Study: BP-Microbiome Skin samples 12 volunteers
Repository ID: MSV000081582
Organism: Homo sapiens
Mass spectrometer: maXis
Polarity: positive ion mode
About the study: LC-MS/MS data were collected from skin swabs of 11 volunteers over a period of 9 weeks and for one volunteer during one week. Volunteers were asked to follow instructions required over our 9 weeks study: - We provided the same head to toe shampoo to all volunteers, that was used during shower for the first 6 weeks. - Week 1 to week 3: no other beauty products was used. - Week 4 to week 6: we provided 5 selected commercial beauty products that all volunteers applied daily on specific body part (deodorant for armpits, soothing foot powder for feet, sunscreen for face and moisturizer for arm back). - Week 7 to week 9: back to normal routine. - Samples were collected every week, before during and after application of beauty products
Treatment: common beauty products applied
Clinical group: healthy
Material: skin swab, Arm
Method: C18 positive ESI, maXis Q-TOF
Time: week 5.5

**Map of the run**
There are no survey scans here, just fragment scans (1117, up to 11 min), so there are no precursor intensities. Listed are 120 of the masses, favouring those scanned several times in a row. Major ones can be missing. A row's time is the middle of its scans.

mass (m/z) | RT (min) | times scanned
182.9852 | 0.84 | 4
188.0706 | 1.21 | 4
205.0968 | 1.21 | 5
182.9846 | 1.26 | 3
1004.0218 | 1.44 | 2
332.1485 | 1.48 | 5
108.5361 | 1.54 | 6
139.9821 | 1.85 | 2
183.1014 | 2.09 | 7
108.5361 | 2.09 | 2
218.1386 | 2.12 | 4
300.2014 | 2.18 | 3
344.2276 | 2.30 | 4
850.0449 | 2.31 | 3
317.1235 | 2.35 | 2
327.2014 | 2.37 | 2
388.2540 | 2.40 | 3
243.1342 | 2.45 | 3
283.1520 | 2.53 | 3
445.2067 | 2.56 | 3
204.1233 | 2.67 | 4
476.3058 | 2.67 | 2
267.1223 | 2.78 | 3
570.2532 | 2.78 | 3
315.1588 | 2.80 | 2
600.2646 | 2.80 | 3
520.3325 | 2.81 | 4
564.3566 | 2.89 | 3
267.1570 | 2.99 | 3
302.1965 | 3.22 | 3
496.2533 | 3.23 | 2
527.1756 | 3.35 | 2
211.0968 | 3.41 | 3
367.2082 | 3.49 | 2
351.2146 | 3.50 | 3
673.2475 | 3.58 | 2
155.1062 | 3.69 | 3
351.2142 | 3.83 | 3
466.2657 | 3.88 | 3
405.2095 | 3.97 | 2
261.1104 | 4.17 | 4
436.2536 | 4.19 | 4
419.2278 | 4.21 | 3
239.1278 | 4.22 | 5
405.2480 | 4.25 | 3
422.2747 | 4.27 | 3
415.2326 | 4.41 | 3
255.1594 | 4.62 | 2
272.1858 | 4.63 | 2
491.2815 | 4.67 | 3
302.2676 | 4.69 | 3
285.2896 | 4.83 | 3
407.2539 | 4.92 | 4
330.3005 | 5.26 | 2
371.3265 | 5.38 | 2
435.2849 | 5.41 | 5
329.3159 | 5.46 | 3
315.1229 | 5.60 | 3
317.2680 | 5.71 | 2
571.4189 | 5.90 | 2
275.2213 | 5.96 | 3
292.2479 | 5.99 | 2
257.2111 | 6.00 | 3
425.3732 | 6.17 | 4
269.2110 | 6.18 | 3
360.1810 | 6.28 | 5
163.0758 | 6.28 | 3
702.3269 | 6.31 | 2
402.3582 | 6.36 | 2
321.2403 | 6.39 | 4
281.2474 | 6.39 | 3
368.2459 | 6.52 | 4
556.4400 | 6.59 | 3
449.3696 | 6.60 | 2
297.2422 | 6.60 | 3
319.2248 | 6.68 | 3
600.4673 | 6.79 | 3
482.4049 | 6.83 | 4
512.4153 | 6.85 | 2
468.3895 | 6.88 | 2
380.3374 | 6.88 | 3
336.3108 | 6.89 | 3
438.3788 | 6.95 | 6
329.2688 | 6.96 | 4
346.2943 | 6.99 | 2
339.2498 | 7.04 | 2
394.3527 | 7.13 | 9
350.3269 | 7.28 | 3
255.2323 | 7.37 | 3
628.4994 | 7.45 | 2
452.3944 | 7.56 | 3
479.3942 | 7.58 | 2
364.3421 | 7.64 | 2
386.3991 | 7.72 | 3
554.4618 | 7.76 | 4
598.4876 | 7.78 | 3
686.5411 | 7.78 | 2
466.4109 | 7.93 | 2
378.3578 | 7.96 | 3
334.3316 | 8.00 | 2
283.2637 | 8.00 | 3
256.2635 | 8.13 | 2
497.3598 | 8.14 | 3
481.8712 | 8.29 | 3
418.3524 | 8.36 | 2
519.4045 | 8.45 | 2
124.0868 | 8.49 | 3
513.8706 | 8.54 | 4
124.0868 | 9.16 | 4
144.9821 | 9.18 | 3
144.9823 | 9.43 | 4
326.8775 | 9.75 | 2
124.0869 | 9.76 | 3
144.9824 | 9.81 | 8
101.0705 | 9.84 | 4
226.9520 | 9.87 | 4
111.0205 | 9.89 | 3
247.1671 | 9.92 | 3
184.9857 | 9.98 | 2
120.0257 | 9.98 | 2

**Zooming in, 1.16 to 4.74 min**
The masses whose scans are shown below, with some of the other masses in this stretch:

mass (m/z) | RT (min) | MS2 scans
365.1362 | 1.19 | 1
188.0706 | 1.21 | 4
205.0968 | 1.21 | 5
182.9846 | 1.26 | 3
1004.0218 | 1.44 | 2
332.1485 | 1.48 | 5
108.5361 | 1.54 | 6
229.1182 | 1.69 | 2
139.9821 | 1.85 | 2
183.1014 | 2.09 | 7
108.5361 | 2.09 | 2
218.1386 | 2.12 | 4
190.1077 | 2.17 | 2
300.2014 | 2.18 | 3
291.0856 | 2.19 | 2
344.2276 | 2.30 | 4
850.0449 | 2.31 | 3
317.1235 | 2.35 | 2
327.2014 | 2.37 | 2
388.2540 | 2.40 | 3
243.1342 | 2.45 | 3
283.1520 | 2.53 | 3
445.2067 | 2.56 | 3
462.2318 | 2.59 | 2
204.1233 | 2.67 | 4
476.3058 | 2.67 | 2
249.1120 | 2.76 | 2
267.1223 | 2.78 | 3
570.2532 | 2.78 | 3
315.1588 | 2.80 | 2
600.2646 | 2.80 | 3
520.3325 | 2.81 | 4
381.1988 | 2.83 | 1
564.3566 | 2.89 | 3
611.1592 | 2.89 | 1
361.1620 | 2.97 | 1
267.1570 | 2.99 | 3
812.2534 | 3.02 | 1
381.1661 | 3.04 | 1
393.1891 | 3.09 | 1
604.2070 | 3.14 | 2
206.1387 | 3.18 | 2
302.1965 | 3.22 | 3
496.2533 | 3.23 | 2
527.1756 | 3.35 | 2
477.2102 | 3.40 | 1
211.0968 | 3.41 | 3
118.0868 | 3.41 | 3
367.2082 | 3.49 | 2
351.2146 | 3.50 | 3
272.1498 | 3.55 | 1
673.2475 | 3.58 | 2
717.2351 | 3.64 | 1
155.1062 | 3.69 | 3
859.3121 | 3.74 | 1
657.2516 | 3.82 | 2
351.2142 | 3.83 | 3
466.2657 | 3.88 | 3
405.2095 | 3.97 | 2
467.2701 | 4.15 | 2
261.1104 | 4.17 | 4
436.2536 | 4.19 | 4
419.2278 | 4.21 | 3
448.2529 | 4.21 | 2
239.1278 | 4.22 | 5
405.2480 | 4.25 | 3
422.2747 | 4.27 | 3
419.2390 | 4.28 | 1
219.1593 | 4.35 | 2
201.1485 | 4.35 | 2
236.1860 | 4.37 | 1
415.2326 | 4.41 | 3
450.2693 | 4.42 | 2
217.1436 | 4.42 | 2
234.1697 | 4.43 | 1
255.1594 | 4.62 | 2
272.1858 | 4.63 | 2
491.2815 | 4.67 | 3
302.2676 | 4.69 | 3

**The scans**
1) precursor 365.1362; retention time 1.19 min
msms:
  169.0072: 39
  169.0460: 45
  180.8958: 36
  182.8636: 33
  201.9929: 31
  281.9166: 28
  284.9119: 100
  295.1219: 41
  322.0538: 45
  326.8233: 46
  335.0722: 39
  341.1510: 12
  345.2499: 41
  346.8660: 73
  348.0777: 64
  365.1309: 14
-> Best ion formula, uncertain: C20H22NaO5+. Another ion of the same compound would help confirm this. Some main peaks are unassigned, so the spectrum may be mixed.

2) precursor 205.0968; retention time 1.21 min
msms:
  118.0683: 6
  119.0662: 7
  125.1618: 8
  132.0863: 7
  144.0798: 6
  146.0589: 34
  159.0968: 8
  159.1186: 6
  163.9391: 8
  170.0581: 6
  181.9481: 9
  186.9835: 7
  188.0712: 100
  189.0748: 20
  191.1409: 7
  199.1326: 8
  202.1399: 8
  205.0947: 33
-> C11H13N2O2+; most likely C11H12N2O2 as [M+H]+. No structure assigned.
Assigned peaks: 144.0798 C10H10N+ (loss of CH3NO2); 146.0589 C9H8NO+ (loss of C2H5NO); 188.0712 C11H10NO2+ (loss of NH3); 205.0947 C11H13N2O2+ (precursor)
Candidates for C11H12N2O2 [M+H]+, with the chance of each: Tryptophan, NC(Cc1c[nH]c2ccccc12)C(=O)O, p=9%; 2-(1H-indol-3-ylmethylamino)acetic acid, O=C(O)CNCc1c[nH]c2ccccc12, p=8%; other, p=83%

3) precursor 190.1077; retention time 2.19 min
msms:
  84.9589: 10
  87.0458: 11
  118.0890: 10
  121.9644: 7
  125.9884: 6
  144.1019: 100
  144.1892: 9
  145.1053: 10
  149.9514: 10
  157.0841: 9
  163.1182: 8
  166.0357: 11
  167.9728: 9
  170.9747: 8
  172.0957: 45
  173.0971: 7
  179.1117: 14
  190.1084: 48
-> Ion formula C8H16NO4+; adduct and structure open.
Assigned peaks: 144.1019 C7H14NO2+ (loss of CH2O2); 172.0957 C8H14NO3+ (loss of H2O); 190.1084 C8H16NO4+ (precursor)

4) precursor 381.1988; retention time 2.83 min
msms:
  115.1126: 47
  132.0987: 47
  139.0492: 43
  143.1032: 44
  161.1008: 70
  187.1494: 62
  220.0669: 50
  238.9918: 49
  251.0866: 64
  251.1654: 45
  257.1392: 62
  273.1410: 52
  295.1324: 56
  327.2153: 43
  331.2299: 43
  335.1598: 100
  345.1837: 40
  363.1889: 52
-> Neutral losses: H2O to 363.1889. Small ions: 115.1126 C7H15O+.

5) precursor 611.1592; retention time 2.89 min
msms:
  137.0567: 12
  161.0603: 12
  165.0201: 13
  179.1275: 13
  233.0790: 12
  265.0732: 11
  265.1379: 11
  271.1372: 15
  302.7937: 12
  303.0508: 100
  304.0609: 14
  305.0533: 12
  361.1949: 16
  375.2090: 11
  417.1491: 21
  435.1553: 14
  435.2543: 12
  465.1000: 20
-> Best ion formula, uncertain: C27H31O16+. Likely class: Flavonoids.
Assigned peaks: 161.0603 C10H9O2+; 179.1275 C8H19O4+; 233.0790 C13H13O4+; 303.0508 C15H11O7+; 465.1000 C21H21O12+

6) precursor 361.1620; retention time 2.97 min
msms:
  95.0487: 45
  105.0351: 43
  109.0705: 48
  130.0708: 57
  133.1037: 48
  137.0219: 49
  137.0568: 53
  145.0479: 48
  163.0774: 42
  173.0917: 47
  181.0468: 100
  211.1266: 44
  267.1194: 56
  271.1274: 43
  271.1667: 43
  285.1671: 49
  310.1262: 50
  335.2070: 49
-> No annotation.

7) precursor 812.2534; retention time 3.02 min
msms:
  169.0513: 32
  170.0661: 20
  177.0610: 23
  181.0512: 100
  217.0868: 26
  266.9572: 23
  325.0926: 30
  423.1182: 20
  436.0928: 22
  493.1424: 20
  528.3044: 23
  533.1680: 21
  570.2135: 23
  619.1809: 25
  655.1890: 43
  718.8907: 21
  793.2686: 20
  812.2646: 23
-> Best ion formula, uncertain: C36H46NO20+. A better scan would help confirm this.
Assigned peaks: 170.0661 C4H12NO6+; 217.0868 C13H13O3+; 325.0926 C15H17O8+; 655.1890 C29H35O17+; 812.2646 C36H46NO20+ (precursor)

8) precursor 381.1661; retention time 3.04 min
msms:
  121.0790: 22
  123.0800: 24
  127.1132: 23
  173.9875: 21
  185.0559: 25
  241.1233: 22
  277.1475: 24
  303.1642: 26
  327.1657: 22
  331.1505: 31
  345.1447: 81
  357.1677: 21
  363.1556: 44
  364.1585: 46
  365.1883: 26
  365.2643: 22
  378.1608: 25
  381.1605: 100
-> Neutral losses: H2O to 363.1556, 2 H2O to 345.1447.

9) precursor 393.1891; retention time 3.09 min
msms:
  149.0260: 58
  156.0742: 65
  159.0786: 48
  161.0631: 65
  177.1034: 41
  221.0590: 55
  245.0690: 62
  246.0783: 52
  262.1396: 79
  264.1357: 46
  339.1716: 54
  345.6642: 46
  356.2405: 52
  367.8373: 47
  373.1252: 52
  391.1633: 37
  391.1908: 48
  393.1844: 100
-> Best ion formula, uncertain: C19H30NaO7+. Another ion of the same compound would help confirm this. Some main peaks are unassigned, so the spectrum may be mixed.

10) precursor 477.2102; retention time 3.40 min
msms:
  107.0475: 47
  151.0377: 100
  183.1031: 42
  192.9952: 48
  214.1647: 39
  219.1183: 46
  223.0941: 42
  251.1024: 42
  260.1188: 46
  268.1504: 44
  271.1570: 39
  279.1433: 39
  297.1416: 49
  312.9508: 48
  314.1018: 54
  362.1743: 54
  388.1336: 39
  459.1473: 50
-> Best ion formula, uncertain: C25H33O9+. A better scan would help confirm this. Some main peaks are unassigned, so the spectrum may be mixed.

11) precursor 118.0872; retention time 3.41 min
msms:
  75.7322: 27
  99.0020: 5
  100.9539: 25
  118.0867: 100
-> Ion formula C5H12NO2+; adduct and structure open.

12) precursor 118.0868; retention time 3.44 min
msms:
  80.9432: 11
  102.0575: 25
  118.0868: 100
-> Ion formula C5H12NO2+; adduct and structure open. A better scan would help confirm this.

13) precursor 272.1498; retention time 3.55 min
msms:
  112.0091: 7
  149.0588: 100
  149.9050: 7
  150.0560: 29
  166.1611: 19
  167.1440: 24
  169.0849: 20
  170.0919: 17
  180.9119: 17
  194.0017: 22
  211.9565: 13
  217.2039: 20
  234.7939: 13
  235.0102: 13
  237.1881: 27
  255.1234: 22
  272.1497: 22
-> Neutral losses: NH3 to 255.1234. Small ions: 167.1440 C11H19O+. Formula candidates: C13H22NO5+, score 0.45.

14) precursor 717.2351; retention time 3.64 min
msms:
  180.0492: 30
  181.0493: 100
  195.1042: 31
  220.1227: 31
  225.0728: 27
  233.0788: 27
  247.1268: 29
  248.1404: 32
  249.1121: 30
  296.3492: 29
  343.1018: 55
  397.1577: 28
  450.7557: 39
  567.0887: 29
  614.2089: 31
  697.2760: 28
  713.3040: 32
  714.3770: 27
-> Best ion formula, uncertain: C35H41O16+. Another ion of the same compound would help confirm this. Some main peaks are unassigned, so the spectrum may be mixed.

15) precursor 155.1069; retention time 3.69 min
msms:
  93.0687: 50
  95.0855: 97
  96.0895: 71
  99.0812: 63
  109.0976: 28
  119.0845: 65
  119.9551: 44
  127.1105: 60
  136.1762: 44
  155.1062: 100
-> C9H15O2+; most likely C9H14O2 as [M+H]+. No structure assigned.
Assigned peaks: 93.0687 C7H9+ (loss of C2H6O2); 95.0855 C7H11+ (loss of C2H4O2); 99.0812 C6H11O+ (loss of C3H4O); 119.0845 C9H11+ (loss of 2 H2O); 127.1105 C8H15O+ (loss of CO); 155.1062 C9H15O2+ (precursor)
Candidates for C9H14O2 [M+H]+, with the chance of each: Octahydrocoumarin, trans-(-)-, O=C1CCC2CCCCC2O1, p=25%; Boschnialactone, CC1CCC2CC(=O)OCC12, p=8%; 2-oxabicyclo[4.2.2]decan-3-one, O=C1CCC2CCC(CC2)O1, p=7%; 2-spiro[3.3]heptan-3-ylacetic acid, O=C(O)CC1CCC12CCC2, p=4%; other, p=56%

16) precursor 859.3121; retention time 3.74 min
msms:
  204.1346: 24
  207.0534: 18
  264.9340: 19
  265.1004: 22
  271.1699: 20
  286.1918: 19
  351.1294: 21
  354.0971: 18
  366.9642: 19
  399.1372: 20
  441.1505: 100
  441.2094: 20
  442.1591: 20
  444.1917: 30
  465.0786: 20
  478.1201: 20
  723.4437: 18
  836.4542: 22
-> [2M+Na]+ of C22H26O8; best candidate, uncertain: syringaresinol, COc1cc(C2OCC3C(c4cc(OC)c(O)c(OC)c4)OCC23)cc(OC)c1O. Another ion of the same compound would help confirm this.
Assigned peaks: 271.1699 C18H23O2+; 351.1294 C14H23O10+

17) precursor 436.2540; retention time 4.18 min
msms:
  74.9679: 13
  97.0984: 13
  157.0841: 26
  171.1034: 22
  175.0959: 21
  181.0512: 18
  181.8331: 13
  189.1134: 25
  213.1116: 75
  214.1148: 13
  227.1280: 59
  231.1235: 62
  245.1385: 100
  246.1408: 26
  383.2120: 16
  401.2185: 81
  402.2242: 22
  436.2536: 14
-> Ion formula C20H38NO9+; adduct and structure open. Likely class: Glycerolipids.
Assigned peaks: 175.0959 C8H15O4+; 189.1134 C9H17O4+; 213.1116 C11H17O4+; 227.1280 C12H19O4+; 231.1235 C11H19O5+; 245.1385 C12H21O5+; 401.2185 C20H33O8+ (loss of H2O + NH3); 436.2536 C20H38NO9+ (precursor)

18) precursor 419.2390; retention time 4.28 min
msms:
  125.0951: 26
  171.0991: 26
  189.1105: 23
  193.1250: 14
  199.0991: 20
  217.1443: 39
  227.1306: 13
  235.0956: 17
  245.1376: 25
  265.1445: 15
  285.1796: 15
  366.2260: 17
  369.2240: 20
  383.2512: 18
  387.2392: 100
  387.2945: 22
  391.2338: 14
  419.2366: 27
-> Unassigned.

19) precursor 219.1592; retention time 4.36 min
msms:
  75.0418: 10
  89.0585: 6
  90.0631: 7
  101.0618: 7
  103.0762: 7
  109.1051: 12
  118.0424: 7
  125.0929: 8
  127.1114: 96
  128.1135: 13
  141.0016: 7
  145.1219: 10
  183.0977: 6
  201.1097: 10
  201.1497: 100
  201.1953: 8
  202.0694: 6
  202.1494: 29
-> Likely the lipid MG 8:0 (C11H22O4, [M+H]+). A better scan would help confirm this.
Assigned peaks: 89.0585 C4H9O2+; 103.0762 C5H11O2+; 127.1114 C8H15O+ (loss of C3H8O3); 145.1219 C8H17O2+ (loss of C3H6O2); 201.1497 C11H21O3+ (loss of H2O)

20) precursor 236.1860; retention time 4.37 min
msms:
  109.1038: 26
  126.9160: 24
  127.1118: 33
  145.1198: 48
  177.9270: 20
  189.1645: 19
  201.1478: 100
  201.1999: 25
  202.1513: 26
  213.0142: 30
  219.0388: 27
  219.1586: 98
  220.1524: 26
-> Appears at about the same time as scan 19, and together they fit one molecule, C11H22O4, as [M+H]+ there and [M+NH4]+ here. So this ion is probably C11H26NO4+.
Assigned peaks: 127.1118 C8H15O+; 201.1478 C11H21O3+ (loss of H2O + NH3); 219.1586 C11H23O4+ (loss of NH3); 220.1524 C10H22NO4+ (loss of CH4)

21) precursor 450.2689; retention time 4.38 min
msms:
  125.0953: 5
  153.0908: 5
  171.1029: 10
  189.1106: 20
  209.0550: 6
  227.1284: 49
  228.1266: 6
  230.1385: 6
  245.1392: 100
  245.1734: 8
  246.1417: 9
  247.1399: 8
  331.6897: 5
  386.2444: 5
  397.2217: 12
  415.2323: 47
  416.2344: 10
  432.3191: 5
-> Best ion formula, uncertain: C21H40NO9+.
Assigned peaks: 125.0953 C8H13O+; 153.0908 C9H13O2+; 171.1029 C9H15O3+; 189.1106 C9H17O4+; 227.1284 C12H19O4+; 230.1385 C11H20NO4+; 245.1392 C12H21O5+; 245.1734 C13H25O4+; 397.2217 C21H33O7+ (loss of 2 H2O + NH3); 415.2323 C21H35O8+ (loss of H2O + NH3)

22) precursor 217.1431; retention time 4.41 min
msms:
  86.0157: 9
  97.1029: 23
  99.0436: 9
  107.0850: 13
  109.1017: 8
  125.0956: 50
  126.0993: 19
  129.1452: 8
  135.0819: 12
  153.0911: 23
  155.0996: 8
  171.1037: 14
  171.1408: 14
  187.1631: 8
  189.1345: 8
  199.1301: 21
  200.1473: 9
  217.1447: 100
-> C11H21O4+; most likely C11H20O4 as [M+H]+. No structure assigned.

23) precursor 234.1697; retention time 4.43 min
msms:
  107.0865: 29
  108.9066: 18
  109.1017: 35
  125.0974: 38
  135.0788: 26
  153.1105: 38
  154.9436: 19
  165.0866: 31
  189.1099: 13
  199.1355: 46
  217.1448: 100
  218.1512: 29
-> Elutes with scan 22, and the two masses fit one molecule, C11H20O4, as [M+H]+ there and [M+NH4]+ here. [M+NH4]+ of C11H20O4; best candidate, uncertain: azelaic acid monoethyl ester, CCOC(=O)CCCCCCCC(=O)O. A better scan would help confirm this.
Assigned peaks: 107.0865 C8H11+; 109.1017 C8H13+; 125.0974 C8H13O+; 217.1448 C11H21O4+ (loss of NH3)
Candidates for C11H20O4 [M+NH4]+, with the chance of each: azelaic acid monoethyl ester, CCOC(=O)CCCCCCCC(=O)O, p=62%; other, p=38%

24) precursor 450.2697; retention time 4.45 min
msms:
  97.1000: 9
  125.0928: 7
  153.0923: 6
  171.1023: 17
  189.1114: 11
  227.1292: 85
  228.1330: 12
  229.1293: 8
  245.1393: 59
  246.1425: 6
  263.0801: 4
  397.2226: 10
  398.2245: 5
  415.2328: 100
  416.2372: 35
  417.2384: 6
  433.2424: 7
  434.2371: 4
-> Best ion formula, uncertain: C21H40NO9+.
Assigned peaks: 97.1000 C7H13+; 153.0923 C9H13O2+; 171.1023 C9H15O3+; 189.1114 C9H17O4+; 227.1292 C12H19O4+; 245.1393 C12H21O5+; 397.2226 C21H33O7+ (loss of 2 H2O + NH3); 415.2328 C21H35O8+ (loss of H2O + NH3); 433.2424 C21H37O9+ (loss of NH3); 434.2371 C20H36NO9+ (loss of CH4)

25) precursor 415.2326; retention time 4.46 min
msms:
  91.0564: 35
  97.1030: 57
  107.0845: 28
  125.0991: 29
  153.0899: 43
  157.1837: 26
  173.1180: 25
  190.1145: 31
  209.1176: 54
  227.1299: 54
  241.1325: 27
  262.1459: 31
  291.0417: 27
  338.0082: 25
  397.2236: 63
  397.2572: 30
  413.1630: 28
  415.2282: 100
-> Best ion formula, uncertain: C21H35O8+. Another ion of the same compound would help confirm this.

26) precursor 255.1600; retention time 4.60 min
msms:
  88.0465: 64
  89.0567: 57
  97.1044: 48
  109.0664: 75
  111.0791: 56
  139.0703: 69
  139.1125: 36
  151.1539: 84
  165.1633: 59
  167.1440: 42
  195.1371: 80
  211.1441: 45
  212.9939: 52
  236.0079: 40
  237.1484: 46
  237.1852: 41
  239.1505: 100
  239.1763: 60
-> Neutral losses: H2O to 237.1484, C2H4O2 to 195.1371. Small ions: 167.1440 C11H19O+, 139.1125 C9H15O+.

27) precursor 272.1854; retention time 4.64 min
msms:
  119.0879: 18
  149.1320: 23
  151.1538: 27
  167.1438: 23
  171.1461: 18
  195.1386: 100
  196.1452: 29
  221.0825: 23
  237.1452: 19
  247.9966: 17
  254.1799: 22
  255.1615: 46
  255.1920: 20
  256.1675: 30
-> Best ion formula, uncertain: C14H26NO4+. A better scan would help confirm this.

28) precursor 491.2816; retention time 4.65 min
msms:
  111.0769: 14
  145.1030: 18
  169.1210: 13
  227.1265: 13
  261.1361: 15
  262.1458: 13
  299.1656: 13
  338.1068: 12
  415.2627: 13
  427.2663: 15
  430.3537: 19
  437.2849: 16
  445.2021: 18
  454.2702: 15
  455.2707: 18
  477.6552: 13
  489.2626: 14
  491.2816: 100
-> Neutral losses: CH2O2 + H2O to 427.2663.

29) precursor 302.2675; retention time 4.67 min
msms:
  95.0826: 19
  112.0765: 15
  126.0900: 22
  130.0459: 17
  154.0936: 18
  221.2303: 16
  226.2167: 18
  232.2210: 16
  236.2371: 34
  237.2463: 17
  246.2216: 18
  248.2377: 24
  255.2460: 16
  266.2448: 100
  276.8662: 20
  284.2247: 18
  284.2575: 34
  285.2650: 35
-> Best ion formula, uncertain: C17H36NO3+.

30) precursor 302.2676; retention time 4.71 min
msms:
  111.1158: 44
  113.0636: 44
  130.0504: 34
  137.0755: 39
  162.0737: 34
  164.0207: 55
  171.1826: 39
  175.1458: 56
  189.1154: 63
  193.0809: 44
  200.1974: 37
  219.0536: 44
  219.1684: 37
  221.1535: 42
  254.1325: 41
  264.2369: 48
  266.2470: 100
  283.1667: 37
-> Best ion formula, uncertain: C17H36NO3+. A better scan would help confirm this. Some main peaks are unassigned, so the spectrum may be mixed.

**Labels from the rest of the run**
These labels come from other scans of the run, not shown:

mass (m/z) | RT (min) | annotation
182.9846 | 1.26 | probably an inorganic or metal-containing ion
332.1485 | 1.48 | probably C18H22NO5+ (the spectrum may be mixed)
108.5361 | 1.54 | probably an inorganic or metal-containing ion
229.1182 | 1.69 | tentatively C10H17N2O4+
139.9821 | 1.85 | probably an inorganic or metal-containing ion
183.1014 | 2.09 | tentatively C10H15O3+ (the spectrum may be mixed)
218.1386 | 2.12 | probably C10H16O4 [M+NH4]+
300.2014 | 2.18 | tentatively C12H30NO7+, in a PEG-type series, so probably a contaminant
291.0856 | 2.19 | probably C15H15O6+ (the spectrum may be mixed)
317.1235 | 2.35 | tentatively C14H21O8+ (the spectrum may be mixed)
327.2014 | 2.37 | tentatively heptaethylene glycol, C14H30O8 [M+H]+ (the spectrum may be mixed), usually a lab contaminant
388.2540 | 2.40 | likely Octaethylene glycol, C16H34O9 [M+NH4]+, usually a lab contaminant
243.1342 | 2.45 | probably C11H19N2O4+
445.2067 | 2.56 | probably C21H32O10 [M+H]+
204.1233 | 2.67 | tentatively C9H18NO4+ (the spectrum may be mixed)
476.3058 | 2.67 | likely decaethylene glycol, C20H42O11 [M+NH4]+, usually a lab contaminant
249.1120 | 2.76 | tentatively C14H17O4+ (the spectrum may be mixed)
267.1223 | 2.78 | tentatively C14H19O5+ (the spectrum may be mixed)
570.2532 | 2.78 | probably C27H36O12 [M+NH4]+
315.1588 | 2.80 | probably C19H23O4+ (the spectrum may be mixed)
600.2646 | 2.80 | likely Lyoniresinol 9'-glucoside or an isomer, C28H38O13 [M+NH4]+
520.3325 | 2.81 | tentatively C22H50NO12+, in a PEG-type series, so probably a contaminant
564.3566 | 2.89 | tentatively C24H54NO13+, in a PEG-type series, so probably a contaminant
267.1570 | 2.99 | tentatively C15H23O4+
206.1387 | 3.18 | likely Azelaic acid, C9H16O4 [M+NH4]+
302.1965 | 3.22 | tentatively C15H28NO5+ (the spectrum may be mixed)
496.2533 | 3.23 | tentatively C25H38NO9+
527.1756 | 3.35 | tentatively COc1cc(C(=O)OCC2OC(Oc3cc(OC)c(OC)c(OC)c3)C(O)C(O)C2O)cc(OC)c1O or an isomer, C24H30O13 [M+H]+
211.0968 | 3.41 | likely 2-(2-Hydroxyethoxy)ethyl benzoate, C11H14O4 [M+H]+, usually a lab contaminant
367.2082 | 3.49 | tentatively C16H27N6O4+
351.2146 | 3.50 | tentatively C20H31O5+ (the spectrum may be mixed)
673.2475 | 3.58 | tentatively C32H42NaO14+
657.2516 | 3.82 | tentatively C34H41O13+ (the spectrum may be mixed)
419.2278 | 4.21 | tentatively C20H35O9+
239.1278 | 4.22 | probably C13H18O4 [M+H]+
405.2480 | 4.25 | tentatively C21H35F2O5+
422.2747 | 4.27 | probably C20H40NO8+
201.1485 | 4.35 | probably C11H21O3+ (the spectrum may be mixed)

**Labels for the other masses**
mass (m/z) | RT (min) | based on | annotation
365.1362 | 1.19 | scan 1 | tentatively C20H22NaO5+ (the spectrum may be mixed)
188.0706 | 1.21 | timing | probably [M+H-NH3]+ of the molecule that gives 205.0968 (C11H12N2O2)
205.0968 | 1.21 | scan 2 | probably C11H12N2O2 [M+H]+
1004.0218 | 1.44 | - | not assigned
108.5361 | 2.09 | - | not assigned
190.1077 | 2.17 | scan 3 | C8H16NO4+
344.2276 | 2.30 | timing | probably [M+NH4]+ of the molecule that gives 327.2014 (tentatively heptaethylene glycol), usually a lab contaminant
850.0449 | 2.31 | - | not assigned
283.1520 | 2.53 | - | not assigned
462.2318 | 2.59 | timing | probably [M+NH4]+ of the molecule that gives 445.2067 (C21H32O10)
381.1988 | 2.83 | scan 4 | not assigned
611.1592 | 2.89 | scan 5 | tentatively C27H31O16+
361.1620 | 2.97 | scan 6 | not assigned
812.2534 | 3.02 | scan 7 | tentatively C36H46NO20+
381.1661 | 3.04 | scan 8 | not assigned
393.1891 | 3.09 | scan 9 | tentatively C19H30NaO7+ (the spectrum may be mixed)
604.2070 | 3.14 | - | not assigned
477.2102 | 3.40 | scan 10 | tentatively C25H33O9+ (the spectrum may be mixed)
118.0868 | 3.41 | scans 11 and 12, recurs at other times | probably C5H12NO2+ (perhaps background, or a peak's tail)
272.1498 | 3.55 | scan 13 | not assigned
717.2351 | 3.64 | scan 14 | tentatively C35H41O16+ (the spectrum may be mixed)
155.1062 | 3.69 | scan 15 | probably C9H14O2 [M+H]+
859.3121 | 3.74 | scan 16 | tentatively syringaresinol, C22H26O8 [2M+Na]+
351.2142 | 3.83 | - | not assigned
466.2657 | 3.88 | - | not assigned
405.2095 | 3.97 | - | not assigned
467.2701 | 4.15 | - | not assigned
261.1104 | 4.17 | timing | probably [M+Na]+ of the molecule that gives 239.1278 (C13H18O4)
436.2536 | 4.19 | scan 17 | C20H38NO9+
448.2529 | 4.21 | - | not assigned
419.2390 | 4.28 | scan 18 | not assigned
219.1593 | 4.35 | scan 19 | likely MG 8:0, C11H22O4 [M+H]+
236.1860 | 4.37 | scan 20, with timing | probably [M+NH4]+ of the molecule that gives 219.1593 (likely MG 8:0)
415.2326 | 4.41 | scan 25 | tentatively C21H35O8+
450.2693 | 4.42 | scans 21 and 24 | tentatively C21H40NO9+
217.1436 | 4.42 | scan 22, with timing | probably [M+H]+ of the molecule that gives 234.1697 (tentatively azelaic acid monoethyl ester)
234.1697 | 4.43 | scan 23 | tentatively azelaic acid monoethyl ester, C11H20O4 [M+NH4]+
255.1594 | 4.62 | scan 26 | not assigned
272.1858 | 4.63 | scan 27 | tentatively C14H26NO4+
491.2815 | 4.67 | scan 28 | not assigned
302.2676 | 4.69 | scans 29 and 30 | tentatively C17H36NO3+

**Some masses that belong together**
- At 1.21 min, 2 masses probably come from one molecule, C11H12N2O2: 205.0968 [M+H]+ and 188.0706 [M+H-NH3]+.
- At 2.37 min, 2 masses probably come from one molecule, tentatively heptaethylene glycol (C14H30O8), usually a lab contaminant: 327.2014 [M+H]+ and 344.2276 [M+NH4]+.
- At 2.56 min, 2 masses probably come from one molecule, C21H32O10: 445.2067 [M+H]+ and 462.2318 [M+NH4]+.
- At 4.22 min, 2 masses probably come from one molecule, C13H18O4: 239.1278 [M+H]+ and 261.1104 [M+Na]+.
- At 4.35 min, 2 masses probably come from one molecule, likely MG 8:0 (C11H22O4): 219.1593 [M+H]+ and 236.1860 [M+NH4]+.
- At 4.43 min, 2 masses probably come from one molecule, tentatively azelaic acid monoethyl ester (C11H20O4): 234.1697 [M+NH4]+ and 217.1436 [M+H]+.